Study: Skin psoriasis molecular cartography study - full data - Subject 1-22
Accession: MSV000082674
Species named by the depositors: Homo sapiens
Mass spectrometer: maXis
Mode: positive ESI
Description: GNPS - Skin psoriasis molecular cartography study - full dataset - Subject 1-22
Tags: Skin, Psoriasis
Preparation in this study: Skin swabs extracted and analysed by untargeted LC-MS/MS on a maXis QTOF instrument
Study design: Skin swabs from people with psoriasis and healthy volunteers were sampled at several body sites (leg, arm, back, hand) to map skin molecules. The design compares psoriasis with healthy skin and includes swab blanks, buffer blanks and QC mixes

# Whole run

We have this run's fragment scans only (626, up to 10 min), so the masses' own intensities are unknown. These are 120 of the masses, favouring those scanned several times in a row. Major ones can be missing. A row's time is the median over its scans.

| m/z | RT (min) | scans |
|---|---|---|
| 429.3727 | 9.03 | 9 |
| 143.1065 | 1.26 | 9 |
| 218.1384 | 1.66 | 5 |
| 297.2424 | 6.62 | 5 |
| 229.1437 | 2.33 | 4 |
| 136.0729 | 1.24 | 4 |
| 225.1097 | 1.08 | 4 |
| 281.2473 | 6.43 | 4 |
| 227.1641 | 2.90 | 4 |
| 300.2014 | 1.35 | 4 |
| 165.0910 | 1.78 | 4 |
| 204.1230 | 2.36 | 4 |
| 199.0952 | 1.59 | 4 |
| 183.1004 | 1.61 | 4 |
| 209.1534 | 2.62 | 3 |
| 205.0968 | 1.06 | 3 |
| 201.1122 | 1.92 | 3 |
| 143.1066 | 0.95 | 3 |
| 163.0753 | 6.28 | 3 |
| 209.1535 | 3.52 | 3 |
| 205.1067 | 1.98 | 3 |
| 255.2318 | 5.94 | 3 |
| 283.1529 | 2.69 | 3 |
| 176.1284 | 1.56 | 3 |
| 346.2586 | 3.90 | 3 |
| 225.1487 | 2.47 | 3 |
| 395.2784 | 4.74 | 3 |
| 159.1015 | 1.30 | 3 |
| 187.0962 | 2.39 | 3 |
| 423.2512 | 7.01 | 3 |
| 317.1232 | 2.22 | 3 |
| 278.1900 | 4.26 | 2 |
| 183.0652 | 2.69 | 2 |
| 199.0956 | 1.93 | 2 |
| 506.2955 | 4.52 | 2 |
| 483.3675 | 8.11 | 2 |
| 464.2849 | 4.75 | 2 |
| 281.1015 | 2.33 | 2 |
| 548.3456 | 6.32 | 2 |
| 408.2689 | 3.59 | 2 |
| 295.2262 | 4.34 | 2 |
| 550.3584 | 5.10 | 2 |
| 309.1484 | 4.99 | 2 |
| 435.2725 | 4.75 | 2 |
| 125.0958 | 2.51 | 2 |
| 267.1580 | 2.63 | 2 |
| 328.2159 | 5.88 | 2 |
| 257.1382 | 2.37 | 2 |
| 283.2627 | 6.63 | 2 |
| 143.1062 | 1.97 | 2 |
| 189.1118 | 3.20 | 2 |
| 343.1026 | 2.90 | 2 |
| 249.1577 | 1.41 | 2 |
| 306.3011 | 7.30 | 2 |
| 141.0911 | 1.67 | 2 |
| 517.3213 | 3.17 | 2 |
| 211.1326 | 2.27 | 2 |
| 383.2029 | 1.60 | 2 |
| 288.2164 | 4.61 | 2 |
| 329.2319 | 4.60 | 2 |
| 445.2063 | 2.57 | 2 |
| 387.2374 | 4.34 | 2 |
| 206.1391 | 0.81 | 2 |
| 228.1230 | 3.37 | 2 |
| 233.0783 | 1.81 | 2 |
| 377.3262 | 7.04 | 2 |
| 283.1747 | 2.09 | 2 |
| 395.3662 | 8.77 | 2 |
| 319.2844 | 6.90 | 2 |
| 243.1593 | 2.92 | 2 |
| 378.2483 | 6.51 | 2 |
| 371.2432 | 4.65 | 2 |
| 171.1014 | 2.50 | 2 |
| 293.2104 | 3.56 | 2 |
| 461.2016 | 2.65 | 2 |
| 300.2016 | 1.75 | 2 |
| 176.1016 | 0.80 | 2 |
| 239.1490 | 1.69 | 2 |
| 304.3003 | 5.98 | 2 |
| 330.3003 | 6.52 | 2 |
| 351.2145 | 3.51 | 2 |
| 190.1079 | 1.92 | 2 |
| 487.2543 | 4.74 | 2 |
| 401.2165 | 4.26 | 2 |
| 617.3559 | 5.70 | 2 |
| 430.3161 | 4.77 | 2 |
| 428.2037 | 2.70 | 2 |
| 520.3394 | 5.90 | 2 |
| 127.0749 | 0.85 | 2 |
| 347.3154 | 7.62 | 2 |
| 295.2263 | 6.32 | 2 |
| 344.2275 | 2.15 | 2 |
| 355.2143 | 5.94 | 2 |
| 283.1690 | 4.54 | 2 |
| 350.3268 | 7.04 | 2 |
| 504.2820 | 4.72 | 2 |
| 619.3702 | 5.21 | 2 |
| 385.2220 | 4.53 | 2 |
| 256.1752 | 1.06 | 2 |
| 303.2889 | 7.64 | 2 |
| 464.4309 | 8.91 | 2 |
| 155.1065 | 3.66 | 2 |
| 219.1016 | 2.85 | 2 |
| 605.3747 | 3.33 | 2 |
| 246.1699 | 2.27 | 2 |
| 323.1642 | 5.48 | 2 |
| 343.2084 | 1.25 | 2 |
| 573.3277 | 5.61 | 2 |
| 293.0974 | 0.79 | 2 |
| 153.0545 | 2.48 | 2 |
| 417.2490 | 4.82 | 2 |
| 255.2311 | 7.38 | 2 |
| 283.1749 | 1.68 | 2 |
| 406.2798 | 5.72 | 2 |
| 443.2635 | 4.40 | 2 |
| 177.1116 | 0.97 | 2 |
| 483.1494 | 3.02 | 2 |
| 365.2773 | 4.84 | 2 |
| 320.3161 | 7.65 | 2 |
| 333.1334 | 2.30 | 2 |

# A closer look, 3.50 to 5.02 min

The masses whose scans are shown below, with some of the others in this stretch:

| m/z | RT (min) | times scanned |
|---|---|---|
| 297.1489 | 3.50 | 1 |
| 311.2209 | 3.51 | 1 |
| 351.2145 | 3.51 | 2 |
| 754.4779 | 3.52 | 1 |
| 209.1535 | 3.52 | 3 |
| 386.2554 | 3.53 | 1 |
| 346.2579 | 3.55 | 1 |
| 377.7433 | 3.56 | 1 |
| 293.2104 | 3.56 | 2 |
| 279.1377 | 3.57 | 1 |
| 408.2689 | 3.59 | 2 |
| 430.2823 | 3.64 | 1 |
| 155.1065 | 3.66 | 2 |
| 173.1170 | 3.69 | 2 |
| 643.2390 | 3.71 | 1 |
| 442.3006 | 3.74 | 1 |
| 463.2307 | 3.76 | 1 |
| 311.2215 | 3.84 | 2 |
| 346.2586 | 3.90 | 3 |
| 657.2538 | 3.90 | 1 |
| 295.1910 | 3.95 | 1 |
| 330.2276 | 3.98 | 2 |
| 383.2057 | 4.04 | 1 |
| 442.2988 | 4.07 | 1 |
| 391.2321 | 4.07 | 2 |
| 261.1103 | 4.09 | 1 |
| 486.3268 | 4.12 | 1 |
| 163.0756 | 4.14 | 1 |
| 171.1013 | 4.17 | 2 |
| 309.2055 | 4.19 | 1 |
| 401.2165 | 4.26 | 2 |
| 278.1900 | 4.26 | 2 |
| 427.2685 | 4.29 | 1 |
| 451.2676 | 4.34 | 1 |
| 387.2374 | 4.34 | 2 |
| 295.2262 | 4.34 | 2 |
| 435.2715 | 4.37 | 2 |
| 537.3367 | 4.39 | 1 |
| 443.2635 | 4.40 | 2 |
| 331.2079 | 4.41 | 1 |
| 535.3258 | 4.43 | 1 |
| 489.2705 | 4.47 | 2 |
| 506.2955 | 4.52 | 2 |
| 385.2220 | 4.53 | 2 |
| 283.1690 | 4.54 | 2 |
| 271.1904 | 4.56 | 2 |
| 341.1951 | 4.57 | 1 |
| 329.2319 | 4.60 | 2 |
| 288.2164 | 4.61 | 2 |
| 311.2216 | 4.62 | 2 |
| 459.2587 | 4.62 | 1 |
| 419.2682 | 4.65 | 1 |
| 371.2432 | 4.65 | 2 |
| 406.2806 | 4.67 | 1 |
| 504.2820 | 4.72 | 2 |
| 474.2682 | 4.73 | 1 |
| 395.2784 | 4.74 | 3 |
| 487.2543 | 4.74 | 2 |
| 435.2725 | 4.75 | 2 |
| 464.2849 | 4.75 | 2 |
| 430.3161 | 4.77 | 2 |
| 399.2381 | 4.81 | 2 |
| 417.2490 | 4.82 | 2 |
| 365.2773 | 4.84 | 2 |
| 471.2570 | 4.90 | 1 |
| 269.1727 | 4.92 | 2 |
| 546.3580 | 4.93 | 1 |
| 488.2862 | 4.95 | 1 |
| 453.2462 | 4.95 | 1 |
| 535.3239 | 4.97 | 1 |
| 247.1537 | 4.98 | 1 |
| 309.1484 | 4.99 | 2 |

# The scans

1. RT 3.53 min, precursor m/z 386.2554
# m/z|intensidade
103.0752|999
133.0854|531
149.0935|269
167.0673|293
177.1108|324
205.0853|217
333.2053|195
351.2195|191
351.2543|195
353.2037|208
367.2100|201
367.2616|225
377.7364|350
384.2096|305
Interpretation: Mass differences fit H2O + NH3 to 351.2195.

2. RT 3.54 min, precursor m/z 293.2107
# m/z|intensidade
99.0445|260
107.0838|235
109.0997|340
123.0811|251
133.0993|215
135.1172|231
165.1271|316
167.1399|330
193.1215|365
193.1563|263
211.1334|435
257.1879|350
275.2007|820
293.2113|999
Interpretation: Ion formula C18H29O3+; adduct and structure open. Estimated probability 0.97.
Peaks:
  293.2113 C18H29O3+ (precursor)
  275.2007 C18H27O2+ loss of H2O
  257.1879 C18H25O+ loss of 2 H2O
  211.1334 C12H19O3+ loss of C6H10
  193.1215 C12H17O2+
  165.1271 C11H17O+
  135.1172 C10H15+
  123.0811 C8H11O+
  99.0445 C5H7O2+

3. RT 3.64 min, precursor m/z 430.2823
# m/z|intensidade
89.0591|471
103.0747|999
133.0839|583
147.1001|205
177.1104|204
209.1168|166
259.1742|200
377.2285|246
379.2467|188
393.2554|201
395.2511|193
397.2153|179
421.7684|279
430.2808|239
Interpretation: Fragments with one fitting formula: 89.0591 C4H9O2+. Possible markers: 89.0591 (polyethylene glycol unit).

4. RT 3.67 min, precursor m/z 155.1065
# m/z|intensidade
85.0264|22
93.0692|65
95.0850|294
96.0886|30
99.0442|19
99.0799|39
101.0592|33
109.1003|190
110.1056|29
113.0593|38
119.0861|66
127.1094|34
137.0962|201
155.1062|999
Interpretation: Ion formula C9H15O2+; adduct and structure open. Estimated probability 1.00. Class: Lactones.
Peaks:
  155.1062 C9H15O2+ (precursor)
  137.0962 C9H13O+ loss of H2O
  119.0861 C9H11+ loss of 2 H2O
  113.0593 C6H9O2+ loss of C3H6
  109.1003 C8H13+ loss of CH2O2
  101.0592 C5H9O2+ loss of C4H6
  99.0799 C6H11O+ loss of C3H4O
  99.0442 C5H7O2+ loss of C4H8
  95.0850 C7H11+ loss of C2H4O2
  93.0692 C7H9+ loss of C2H6O2

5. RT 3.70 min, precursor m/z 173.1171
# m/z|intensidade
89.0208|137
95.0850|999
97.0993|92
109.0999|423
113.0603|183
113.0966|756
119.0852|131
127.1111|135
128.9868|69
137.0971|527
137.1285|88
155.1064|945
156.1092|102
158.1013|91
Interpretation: C9H17O3+; most likely C9H16O3 as [M+H]+. No structure assigned. Estimated probability 0.89.
Peaks:
  155.1064 C9H15O2+ loss of H2O
  137.0971 C9H13O+ loss of 2 H2O
  127.1111 C8H15O+ loss of CH2O2
  119.0852 C9H11+ loss of 3 H2O
  113.0966 C7H13O+ loss of C2H4O2
  113.0603 C6H9O2+ loss of C3H8O
  109.0999 C8H13+ loss of CH2O2 + H2O
  95.0850 C7H11+ loss of C2H6O3

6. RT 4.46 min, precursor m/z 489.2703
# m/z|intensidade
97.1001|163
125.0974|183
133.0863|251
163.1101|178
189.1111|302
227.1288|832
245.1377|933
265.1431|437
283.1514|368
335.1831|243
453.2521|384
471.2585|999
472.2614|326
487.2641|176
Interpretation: Ion formula probably C24H41O10+. Estimated probability 0.79.
Peaks:
  471.2585 C24H39O9+ loss of H2O
  265.1431 C15H21O4+
  245.1377 C12H21O5+
  227.1288 C12H19O4+
  189.1111 C9H17O4+
  133.0863 C6H13O3+
  97.1001 C7H13+

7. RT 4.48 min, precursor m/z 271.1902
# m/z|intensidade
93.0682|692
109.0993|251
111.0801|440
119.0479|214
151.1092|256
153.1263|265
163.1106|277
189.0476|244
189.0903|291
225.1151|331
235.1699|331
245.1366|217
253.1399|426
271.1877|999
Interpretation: Mass differences fit 2 H2O to 235.1699.

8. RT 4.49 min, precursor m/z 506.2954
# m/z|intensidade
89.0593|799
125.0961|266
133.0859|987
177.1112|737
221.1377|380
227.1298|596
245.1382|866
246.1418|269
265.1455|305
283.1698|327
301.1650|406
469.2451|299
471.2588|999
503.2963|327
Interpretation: Ion formula probably C24H44NO10+. A better scan would help confirm this. Estimated probability 0.79.
Peaks:
  471.2588 C24H39O9+ loss of H2O + NH3
  301.1650 C15H25O6+
  265.1455 C18H19NO+•
  245.1382 C12H21O5+
  227.1298 C15H17NO+•
  221.1377 C10H21O5+
  177.1112 C8H17O4+
  133.0859 C6H13O3+
  125.0961 C8H13O+
  89.0593 C4H9O2+

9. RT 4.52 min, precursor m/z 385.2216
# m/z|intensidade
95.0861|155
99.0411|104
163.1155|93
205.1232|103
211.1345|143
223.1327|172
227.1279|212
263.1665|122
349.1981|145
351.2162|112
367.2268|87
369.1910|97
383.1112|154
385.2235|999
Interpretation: Ion formula probably C20H33O7+.

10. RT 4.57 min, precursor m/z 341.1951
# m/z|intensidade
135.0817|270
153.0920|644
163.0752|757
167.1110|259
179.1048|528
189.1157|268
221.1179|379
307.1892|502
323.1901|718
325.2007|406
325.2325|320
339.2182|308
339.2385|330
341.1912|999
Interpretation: Fragments with one fitting formula: 153.0920 C9H13O2+.

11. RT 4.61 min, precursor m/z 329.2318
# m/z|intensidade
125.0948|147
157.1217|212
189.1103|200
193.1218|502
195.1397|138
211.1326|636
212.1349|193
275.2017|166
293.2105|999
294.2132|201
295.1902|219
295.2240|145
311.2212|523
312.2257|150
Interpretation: C18H33O5+; most likely C18H32O5 as [M+H]+. No structure assigned. Estimated probability 0.82.
Peaks:
  311.2212 C18H31O4+ loss of H2O
  295.1902 C17H27O4+
  293.2105 C18H29O3+ loss of 2 H2O
  275.2017 C18H27O2+ loss of 3 H2O
  211.1326 C12H19O3+
  157.1217 C9H17O2+
  125.0948 C8H13O+

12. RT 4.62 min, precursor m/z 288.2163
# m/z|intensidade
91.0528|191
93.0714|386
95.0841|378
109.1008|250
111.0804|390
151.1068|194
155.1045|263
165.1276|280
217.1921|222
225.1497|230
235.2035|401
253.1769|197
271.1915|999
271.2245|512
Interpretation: Ion formula C15H30NO4+; adduct and structure open.

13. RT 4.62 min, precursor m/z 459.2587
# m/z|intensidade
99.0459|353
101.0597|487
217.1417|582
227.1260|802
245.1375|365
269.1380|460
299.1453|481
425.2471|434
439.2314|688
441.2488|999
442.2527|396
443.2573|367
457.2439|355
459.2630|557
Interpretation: Mass differences fit H2O to 441.2488.

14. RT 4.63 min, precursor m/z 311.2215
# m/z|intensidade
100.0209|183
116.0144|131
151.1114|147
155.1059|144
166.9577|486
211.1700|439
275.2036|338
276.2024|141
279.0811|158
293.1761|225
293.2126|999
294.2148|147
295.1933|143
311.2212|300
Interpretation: Elutes with scan 11, and together they fit one molecule, C18H32O5, as [M+H]+ there and [M+H-H2O]+ here. The ion is then C18H31O4+.

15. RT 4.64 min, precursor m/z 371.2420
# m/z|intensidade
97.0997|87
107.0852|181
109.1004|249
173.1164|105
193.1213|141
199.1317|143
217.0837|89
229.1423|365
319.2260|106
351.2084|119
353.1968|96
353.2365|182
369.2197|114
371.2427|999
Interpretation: Ion formula probably C20H35O6+. A better scan would help confirm this.

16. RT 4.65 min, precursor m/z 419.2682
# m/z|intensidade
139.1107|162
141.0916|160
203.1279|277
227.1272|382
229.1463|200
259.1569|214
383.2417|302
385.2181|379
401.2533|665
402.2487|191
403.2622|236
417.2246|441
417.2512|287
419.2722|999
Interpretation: Fragments with one fitting formula: 141.0916 C8H13O2+.

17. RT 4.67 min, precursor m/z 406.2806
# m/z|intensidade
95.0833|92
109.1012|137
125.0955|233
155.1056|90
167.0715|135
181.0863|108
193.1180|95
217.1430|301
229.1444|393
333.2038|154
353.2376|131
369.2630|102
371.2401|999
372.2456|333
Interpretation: Fragments with one fitting formula: 109.1012 C8H13+.

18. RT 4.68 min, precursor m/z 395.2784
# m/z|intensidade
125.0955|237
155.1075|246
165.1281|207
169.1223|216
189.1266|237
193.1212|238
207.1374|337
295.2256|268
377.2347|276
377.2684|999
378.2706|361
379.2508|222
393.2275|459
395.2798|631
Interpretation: Ion formula probably C23H39O5+. Estimated probability 0.83.
Peaks:
  377.2684 C23H37O4+ loss of H2O
  295.2256 C18H31O3+
  207.1374 C13H19O2+
  193.1212 C12H17O2+
  189.1266 C13H17O+
  169.1223 C10H17O2+
  165.1281 C11H17O+
  155.1075 C9H15O2+
  125.0955 C8H13O+

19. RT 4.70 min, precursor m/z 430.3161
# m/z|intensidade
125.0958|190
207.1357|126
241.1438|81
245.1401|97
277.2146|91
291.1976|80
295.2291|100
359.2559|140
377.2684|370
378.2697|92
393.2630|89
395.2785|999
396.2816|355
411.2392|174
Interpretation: Ion formula probably C23H44NO6+. Estimated probability 0.87.
Peaks:
  395.2785 C23H39O5+ loss of H2O + NH3
  377.2684 C23H37O4+ loss of 2 H2O + NH3
  359.2559 C23H35O3+
  295.2291 C21H29N+•
  245.1401 C12H21O5+
  241.1438 C13H21O4+
  125.0958 C8H13O+

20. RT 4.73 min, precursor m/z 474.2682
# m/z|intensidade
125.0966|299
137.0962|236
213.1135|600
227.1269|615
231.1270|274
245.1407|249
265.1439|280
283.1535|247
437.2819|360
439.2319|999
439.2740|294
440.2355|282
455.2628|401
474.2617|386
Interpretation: Mass differences fit H2O + NH3 to 439.2319. Fragments with one fitting formula: 125.0966 C8H13O+. Ranked ion formulas (unconfirmed): C27H40NO4S+, score 0.10.

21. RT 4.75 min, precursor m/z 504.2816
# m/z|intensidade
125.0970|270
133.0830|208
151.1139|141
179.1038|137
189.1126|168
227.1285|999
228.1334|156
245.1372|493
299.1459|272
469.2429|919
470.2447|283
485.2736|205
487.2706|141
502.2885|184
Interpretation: Mass differences fit H2O + NH3 to 469.2429. Fragments with one fitting formula: 125.0970 C8H13O+.

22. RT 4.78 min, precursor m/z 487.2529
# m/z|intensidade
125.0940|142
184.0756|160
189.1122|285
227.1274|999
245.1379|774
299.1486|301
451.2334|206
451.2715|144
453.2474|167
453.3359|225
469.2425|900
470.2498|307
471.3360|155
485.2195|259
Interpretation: Mass differences fit H2O to 469.2425, 2 H2O to 451.2334. Ranked ion formulas (unconfirmed): C23H36N4NaO6+, score 0.14; C25H35N4O6+, score 0.10.

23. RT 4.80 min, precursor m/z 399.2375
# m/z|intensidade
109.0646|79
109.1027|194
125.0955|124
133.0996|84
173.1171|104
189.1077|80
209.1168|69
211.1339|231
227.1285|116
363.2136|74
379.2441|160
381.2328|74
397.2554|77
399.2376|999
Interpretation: Ion formula probably C21H35O7+.

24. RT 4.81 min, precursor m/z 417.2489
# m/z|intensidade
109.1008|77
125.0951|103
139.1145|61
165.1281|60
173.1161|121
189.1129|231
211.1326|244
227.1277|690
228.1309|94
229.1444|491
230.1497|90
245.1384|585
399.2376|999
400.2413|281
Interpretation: Ion formula probably C21H37O8+. This ion alone may not settle the call. Estimated probability 0.62.
Peaks:
  399.2376 C21H35O7+ loss of H2O
  245.1384 C12H21O5+
  229.1444 C12H21O4+
  227.1277 C12H19O4+
  211.1326 C12H19O3+
  189.1129 C9H17O4+
  173.1161 C9H17O3+
  165.1281 C11H17O+
  125.0951 C8H13O+
  109.1008 C8H13+

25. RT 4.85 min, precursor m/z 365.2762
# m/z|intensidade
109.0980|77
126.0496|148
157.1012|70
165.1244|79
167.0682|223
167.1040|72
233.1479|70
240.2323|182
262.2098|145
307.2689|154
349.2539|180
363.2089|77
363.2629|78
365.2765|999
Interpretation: Tentatively Lauramidopropyl betaine, CCCCCCCCCCCC(=O)NCCC[N+](C)(C)CC(=O)[O-] or a related isomer (C19H38N2O3, [M+Na]+).

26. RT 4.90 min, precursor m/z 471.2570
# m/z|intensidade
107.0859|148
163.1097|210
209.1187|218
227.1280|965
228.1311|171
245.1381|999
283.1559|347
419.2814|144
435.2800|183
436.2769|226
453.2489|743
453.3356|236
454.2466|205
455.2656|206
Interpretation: Ion formula probably C24H39O9+. Estimated probability 0.61.
Peaks:
  453.2489 C24H37O8+ loss of H2O
  283.1559 C15H23O5+
  245.1381 C12H21O5+
  227.1280 C12H19O4+
  209.1187 C12H17O3+
  107.0859 C8H11+

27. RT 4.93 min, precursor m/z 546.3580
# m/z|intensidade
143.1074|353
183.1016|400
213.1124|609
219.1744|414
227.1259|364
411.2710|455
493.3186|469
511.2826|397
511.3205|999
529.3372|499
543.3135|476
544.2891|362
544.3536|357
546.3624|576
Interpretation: Mass differences fit H2O + NH3 to 511.3205. Fragments with one fitting formula: 143.1074 C8H15O2+.

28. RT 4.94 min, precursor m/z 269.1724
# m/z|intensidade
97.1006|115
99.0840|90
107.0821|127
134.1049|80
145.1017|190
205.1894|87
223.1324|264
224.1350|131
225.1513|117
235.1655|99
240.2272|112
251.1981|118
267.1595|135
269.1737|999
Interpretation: Fragments with one fitting formula: 97.1006 C7H13+.

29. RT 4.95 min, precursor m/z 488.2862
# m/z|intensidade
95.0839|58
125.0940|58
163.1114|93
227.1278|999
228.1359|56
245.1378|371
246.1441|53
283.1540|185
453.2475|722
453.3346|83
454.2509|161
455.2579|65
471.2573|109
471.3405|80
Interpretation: Ion formula probably C24H42NO9+. Estimated probability 0.65.
Peaks:
  471.2573 C24H39O9+ loss of NH3
  453.2475 C24H37O8+ loss of H2O + NH3
  283.1540 C15H23O5+
  245.1378 C12H21O5+
  227.1278 C12H19O4+
  163.1114 C11H15O+

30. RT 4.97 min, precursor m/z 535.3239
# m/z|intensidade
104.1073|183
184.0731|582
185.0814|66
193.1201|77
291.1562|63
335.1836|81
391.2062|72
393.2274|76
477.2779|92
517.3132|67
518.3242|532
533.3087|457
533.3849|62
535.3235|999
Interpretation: Mass differences fit H2O to 517.3132. Fragments with one fitting formula: 104.1073 C5H14NO+. Possible markers: 104.1073 (choline).

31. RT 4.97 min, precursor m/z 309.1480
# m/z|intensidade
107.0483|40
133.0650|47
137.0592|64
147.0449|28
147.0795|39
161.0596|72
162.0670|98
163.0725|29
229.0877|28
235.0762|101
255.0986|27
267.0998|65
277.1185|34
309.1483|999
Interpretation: Ion formula probably C20H21O3+. Estimated probability 0.81.
Peaks:
  309.1483 C20H21O3+ (precursor)
  267.0998 C17H15O3+ loss of C3H6
  235.0762 C16H11O2+ loss of C4H10O
  162.0670 C10H10O2+•
  161.0596 C10H9O2+
  147.0795 C10H11O+
  147.0449 C9H7O2+
  137.0592 C8H9O2+
  133.0650 C9H9O+
  107.0483 C7H7O+

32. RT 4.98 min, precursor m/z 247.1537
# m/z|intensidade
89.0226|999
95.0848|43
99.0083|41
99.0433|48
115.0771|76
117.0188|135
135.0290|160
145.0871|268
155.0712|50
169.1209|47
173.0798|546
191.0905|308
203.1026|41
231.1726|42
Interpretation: Likely dibutyl (s)-malate, CCCCOC(=O)CC(O)C(=O)OCCCC (C12H22O5, [M+H]+). Estimated probability 0.72.
Candidates for C12H22O5 [M+H]+, with the chance of each:
  72% dibutyl (s)-malate, CCCCOC(=O)CC(O)C(=O)OCCCC
  28% none of these
Peaks:
  191.0905 C8H15O5+ loss of C4H8
  173.0798 C8H13O4+ loss of C4H10O
  169.1209 C10H17O2+ loss of C2H6O3
  145.0871 C7H13O3+
  135.0290 C4H7O5+
  117.0188 C4H5O4+
  99.0433 C5H7O2+
  99.0083 C4H3O3+
  95.0848 C7H11+
  89.0226 C3H5O3+

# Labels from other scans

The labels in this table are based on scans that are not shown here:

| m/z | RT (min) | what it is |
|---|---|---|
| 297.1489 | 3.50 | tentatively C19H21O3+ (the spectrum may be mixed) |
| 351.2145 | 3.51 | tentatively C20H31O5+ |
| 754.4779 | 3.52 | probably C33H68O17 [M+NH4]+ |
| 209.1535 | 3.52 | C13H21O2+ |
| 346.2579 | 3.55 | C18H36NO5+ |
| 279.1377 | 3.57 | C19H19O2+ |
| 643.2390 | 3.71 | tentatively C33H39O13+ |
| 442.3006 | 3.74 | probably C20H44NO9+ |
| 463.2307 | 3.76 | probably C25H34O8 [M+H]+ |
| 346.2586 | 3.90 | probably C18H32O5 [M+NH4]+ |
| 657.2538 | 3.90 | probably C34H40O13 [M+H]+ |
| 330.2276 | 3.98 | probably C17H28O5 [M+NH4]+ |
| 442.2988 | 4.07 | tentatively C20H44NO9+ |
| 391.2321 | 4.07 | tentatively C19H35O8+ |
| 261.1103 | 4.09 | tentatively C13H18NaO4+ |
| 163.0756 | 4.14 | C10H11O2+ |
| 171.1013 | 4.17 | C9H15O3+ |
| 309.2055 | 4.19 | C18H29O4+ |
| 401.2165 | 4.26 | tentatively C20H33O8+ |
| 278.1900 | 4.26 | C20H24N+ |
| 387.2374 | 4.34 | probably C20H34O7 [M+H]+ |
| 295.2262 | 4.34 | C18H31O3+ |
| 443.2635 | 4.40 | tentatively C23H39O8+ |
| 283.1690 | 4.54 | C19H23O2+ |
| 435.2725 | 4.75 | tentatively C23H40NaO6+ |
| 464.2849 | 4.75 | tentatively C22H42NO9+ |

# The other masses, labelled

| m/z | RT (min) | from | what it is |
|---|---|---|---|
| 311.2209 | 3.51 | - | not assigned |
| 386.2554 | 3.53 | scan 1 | not assigned |
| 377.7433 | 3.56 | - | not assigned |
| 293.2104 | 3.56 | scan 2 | C18H29O3+ |
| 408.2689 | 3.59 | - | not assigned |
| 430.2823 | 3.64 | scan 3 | not assigned |
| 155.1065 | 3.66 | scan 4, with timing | probably [M+H-H2O]+ of the molecule that gives 173.1170 (C9H16O3) |
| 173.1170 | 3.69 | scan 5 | probably C9H16O3 [M+H]+ |
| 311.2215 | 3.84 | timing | probably [M+H-H2O]+ of the molecule that gives 346.2586 (C18H32O5) |
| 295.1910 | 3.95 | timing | probably [M+H-H2O]+ of the molecule that gives 330.2276 (C17H28O5) |
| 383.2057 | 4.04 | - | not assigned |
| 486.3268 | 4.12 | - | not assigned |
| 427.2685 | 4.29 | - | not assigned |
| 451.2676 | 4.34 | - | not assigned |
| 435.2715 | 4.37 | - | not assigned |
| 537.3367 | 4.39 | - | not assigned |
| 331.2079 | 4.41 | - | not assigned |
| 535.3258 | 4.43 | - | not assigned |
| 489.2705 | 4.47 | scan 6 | tentatively C24H41O10+ |
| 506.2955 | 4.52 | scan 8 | tentatively C24H44NO10+ |
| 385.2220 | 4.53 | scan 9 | tentatively C20H33O7+ |
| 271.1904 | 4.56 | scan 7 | not assigned |
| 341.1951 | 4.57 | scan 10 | not assigned |
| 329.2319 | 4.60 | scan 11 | probably C18H32O5 [M+H]+ |
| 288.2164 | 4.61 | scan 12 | probably C15H30NO4+ |
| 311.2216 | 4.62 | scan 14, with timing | probably [M+H-H2O]+ of the molecule that gives 329.2319 (C18H32O5) |
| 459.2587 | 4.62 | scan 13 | not assigned |
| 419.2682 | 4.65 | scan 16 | not assigned |
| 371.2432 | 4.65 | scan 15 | tentatively C20H35O6+ |
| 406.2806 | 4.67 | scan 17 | not assigned |
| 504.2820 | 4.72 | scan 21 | not assigned |
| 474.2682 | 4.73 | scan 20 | not assigned |
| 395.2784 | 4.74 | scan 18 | tentatively C23H39O5+ |
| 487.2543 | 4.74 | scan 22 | not assigned |
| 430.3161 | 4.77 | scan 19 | tentatively C23H44NO6+ |
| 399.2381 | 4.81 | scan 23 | tentatively C21H35O7+ |
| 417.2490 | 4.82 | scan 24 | tentatively C21H37O8+ |
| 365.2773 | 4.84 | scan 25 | tentatively Lauramidopropyl betaine or an isomer, C19H38N2O3 [M+Na]+, usually a lab contaminant |
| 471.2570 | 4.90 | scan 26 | tentatively C24H39O9+ |
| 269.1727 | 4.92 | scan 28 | not assigned |
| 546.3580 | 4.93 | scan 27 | not assigned |
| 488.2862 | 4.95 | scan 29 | tentatively C24H42NO9+ |
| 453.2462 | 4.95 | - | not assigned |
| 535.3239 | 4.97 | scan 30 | not assigned |
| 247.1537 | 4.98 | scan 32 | likely dibutyl (s)-malate, C12H22O5 [M+H]+, usually a lab contaminant |
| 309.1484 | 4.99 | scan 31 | tentatively C20H21O3+ |

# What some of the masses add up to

- At 3.69 min, 2 masses probably come from one molecule, C9H16O3: 173.1170 [M+H]+ and 155.1065 [M+H-H2O]+.
- At 3.90 min, 2 masses probably come from one molecule, C18H32O5: 346.2586 [M+NH4]+ and 311.2215 [M+H-H2O]+.
- At 3.98 min, 2 masses probably come from one molecule, C17H28O5: 330.2276 [M+NH4]+ and 295.1910 [M+H-H2O]+.
- At 4.60 min, 2 masses probably come from one molecule, C18H32O5: 329.2319 [M+H]+ and 311.2216 [M+H-H2O]+.